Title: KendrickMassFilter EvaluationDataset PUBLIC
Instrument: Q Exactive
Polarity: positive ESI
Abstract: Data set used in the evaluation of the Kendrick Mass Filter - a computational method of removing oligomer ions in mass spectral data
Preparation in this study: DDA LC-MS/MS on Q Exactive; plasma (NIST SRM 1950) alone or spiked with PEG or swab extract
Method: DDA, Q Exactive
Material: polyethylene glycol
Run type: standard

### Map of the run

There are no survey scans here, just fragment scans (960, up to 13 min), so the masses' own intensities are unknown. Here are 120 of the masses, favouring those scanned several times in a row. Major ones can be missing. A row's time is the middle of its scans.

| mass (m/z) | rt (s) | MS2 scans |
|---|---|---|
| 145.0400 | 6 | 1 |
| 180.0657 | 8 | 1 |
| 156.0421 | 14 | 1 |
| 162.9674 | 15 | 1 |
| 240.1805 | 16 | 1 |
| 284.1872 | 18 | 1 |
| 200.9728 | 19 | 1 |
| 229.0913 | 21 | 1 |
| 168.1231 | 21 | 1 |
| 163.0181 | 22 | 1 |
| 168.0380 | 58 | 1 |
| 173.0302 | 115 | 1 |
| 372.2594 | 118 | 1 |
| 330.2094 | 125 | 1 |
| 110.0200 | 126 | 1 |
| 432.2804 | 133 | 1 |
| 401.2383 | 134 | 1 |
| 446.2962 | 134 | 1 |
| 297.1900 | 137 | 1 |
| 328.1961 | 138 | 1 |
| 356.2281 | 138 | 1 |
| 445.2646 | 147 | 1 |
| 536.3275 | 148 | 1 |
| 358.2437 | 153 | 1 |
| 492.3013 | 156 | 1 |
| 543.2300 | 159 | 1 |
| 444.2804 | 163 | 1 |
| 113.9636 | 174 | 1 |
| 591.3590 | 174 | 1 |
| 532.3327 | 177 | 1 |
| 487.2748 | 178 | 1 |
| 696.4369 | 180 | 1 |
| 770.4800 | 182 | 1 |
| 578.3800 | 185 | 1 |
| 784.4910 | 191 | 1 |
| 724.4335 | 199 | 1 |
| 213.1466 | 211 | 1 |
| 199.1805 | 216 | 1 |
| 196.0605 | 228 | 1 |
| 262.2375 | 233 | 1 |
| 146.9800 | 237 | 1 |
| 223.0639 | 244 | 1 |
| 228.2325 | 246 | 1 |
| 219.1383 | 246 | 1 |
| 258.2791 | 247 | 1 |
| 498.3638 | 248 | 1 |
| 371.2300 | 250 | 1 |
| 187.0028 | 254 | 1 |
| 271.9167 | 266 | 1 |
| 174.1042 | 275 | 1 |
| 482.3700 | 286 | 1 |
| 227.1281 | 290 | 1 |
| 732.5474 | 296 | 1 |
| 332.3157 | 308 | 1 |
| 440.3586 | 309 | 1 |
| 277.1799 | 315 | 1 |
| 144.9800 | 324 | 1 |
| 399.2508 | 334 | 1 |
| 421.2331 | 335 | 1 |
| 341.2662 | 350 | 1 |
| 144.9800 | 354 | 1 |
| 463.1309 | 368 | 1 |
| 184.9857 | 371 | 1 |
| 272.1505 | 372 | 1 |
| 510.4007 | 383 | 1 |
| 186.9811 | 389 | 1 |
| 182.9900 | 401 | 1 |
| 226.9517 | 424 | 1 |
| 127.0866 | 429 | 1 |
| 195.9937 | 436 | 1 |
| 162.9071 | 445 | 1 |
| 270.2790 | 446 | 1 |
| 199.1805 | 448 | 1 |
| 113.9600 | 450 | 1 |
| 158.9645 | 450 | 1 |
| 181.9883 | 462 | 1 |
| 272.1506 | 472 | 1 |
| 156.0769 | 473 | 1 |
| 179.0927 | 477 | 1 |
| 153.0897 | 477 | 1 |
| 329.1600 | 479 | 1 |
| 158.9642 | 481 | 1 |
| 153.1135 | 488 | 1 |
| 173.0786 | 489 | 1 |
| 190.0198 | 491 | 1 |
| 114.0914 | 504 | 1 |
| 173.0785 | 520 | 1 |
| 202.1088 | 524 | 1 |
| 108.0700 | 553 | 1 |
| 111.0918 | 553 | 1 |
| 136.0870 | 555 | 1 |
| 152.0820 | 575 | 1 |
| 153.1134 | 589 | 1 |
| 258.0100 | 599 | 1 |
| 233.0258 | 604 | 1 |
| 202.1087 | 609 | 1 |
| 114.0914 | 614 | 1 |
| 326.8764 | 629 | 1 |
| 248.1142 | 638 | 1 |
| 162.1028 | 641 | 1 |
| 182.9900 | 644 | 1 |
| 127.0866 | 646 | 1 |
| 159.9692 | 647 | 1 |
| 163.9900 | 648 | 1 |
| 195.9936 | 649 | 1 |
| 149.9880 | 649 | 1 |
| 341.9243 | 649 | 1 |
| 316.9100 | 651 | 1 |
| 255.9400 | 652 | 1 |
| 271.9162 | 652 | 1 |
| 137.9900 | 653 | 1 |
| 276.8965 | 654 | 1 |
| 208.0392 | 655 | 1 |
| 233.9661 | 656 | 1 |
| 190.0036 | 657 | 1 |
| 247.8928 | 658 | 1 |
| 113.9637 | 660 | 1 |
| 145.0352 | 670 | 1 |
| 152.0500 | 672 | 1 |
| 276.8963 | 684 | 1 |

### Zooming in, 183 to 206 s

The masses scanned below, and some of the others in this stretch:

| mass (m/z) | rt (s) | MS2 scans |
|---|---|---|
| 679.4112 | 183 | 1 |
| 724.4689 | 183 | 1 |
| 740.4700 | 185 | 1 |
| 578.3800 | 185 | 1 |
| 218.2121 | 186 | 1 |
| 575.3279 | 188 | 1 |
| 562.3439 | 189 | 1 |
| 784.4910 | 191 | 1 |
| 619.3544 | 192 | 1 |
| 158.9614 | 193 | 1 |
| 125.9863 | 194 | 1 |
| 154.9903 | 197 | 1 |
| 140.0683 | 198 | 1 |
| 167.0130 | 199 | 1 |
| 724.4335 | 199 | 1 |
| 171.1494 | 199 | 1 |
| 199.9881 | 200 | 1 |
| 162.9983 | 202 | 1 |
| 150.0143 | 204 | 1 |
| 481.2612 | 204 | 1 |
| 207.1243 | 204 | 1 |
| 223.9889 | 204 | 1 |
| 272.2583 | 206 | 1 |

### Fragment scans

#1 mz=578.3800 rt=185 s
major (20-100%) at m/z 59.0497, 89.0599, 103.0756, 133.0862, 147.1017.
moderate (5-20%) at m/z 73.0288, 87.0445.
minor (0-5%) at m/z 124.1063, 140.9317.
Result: Fragments with one fitting formula: 147.1017 C7H15O3+, 133.0862 C6H13O3+, 103.0756 C5H11O2+, 89.0599 C4H9O2+, 87.0445 C4H7O2+, 73.0288 C3H5O2+, 59.0497 C3H7O+. Possible markers: 133.0862 (polyethylene glycol unit), 89.0599 (polyethylene glycol unit). Candidate ion formulas, none certain: C29H57NO8P+, score 0.10. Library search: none.

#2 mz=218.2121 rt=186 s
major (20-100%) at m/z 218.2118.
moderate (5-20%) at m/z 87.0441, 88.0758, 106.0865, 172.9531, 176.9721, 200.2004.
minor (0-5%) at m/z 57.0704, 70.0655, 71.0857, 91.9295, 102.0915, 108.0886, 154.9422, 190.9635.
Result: Ion formula C12H28NO2+; adduct and structure open. Class: Fatty Acyls.
Peak formulas, by exact mass: 218.2118 = C12H28NO2+ precursor | 200.2004 = C12H26NO+ | 87.0441 = C4H7O2+ | 71.0857 = C5H11+ | 57.0704 = C4H9+

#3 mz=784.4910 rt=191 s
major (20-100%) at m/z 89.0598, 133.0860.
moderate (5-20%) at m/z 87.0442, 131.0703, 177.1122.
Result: Likely HO-PEG17-OH, OCCOCCOCCOCCOCCOCCOCCOCCOCCOCCOCCOCCOCCOCCOCCOCCOCCO (C34H70O18, [M+NH4]+). Class: Organooxygen compounds.
Ranked candidates for C34H70O18 [M+NH4]+: HO-PEG17-OH, OCCOCCOCCOCCOCCOCCOCCOCCOCCOCCOCCOCCOCCOCCOCCOCCOCCO 87% | none of these 13%
Peak formulas, by exact mass: 177.1122 = C8H17O4+ (*CCOCCOCCOCCO) | 133.0860 = C6H13O3+ (*CCOCCOCCO) | 131.0703 = C6H11O3+ | 89.0598 = C4H9O2+ (*CCOCCO) | 87.0442 = C4H7O2+

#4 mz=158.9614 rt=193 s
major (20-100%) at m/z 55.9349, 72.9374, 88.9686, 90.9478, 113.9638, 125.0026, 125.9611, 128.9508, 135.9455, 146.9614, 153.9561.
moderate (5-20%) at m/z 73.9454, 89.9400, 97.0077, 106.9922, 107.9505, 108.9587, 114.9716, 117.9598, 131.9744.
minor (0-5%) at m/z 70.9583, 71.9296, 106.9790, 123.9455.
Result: Reads as salt cluster ion.

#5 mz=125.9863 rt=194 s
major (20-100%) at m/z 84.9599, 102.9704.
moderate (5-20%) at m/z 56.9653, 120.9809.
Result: Likely calcium adduct ion: CaC3H4NO2+.

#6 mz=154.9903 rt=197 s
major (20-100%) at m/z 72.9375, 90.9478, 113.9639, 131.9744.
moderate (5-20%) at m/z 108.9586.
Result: Reads as inorganic or metal-containing ion.

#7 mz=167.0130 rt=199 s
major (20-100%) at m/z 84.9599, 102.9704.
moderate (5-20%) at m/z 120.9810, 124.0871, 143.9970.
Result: Likely calcium adduct ion: CaC5H7N2O2+.

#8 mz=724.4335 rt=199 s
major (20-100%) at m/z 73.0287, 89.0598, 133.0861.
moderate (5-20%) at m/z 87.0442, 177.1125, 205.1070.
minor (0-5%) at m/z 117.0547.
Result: Ion C31H66NO17+, likely [M+NH4]+ of C31H62O17; structure open. Class: Carboxylic acids and derivatives.
Ranked candidates for C31H62O17 [M+NH4]+: O=C(O)CCOCCOCCOCCOCCOCCOCCOCCOCCOCCOCCOCCOCCOCCOCCO 15% | O=COCCOCCOCCOCCOCCOCCOCCOCCOCCOCCOCCOCCOCCOCCOCCO (in silico) 10% | COC(=O)COCCOCCOCCOCCOCCOCCOCCOCCOCCOCCOCCOCCOCCOCCO 8% | none of these 67%
Peak formulas, by exact mass: 205.1070 = C9H17O5+ | 177.1125 = C8H17O4+ | 133.0861 = C6H13O3+ | 117.0547 = C5H9O3+ | 89.0598 = C4H9O2+ | 87.0442 = C4H7O2+ | 73.0287 = C3H5O2+

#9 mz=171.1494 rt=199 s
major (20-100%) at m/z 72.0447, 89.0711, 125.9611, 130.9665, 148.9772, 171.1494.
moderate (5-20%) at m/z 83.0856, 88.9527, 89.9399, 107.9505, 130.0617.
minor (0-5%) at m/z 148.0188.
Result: Tentative composition C9H19N2O+. Some main peaks are unassigned, so the spectrum may be mixed.

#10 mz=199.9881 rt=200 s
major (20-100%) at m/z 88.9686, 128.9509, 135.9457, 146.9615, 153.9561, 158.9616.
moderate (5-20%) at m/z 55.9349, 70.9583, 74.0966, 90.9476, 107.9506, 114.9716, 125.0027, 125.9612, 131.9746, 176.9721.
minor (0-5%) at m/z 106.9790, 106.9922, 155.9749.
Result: Reads as inorganic or metal-containing ion.

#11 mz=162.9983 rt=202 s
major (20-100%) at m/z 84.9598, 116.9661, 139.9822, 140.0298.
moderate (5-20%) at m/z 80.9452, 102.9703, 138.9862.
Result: Reads as inorganic or metal-containing ion. This scan alone may not settle the call.

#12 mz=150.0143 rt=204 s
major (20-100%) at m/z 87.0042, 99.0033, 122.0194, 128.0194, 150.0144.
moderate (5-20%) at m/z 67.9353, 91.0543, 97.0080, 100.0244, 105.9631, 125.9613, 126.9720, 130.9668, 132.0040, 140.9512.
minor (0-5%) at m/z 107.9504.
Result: Losses from the precursor: H2O to 132.0040, CO to 122.0194. No formula scored well. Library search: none.

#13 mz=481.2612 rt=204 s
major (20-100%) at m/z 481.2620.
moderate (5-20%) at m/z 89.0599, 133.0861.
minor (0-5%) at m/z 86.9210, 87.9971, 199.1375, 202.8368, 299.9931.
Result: Fragments with one fitting formula: 133.0861 C6H13O3+, 89.0599 C4H9O2+. Possible markers: 133.0861 (polyethylene glycol unit), 89.0599 (polyethylene glycol unit). No formula scored well. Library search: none.

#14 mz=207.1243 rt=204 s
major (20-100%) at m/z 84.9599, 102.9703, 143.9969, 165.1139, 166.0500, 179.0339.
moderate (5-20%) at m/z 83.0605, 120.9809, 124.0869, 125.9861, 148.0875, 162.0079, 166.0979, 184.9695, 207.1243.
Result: Tentative composition C10H15N4O+. The call may need more than this one scan. Some main peaks are unassigned, so the spectrum may be mixed.

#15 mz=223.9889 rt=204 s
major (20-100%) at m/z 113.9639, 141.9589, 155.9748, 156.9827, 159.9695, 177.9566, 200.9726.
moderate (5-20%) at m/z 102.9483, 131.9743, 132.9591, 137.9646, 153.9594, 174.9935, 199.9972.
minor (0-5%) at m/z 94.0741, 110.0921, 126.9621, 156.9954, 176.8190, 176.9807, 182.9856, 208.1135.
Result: Reads as inorganic or metal-containing ion.

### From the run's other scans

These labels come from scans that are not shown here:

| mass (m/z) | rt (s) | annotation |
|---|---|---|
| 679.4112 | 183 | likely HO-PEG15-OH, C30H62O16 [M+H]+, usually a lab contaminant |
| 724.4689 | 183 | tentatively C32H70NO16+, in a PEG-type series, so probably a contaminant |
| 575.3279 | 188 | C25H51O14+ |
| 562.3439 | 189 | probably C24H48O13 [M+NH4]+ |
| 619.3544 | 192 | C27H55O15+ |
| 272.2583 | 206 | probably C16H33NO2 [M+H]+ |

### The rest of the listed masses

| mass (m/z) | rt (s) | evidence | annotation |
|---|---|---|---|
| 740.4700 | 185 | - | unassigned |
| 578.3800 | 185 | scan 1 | unassigned |
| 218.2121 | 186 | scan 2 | C12H28NO2+ |
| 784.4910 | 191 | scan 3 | likely HO-PEG17-OH, C34H70O18 [M+NH4]+, usually a lab contaminant |
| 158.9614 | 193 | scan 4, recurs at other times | probably a salt cluster ion (perhaps background, or a peak's tail) |
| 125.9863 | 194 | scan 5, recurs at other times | probably a calcium adduct ion (perhaps background, or a peak's tail) |
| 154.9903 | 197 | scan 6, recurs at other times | probably an inorganic or metal-containing ion (perhaps background, or a peak's tail) |
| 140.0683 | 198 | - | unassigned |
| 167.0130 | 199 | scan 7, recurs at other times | probably a calcium adduct ion (perhaps background, or a peak's tail) |
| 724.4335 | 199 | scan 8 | probably C31H62O17 [M+NH4]+ |
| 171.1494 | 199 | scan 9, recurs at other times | tentatively C9H19N2O+ (the spectrum may be mixed) (perhaps background, or a peak's tail) |
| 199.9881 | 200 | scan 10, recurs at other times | probably an inorganic or metal-containing ion (perhaps background, or a peak's tail) |
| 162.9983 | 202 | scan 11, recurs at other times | probably an inorganic or metal-containing ion (perhaps background, or a peak's tail) |
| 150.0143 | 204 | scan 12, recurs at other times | unassigned (perhaps background, or a peak's tail) |
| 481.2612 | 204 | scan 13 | unassigned |
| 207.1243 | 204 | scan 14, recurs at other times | tentatively C10H15N4O+ (the spectrum may be mixed) (perhaps background, or a peak's tail) |
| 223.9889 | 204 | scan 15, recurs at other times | probably an inorganic or metal-containing ion (perhaps background, or a peak's tail) |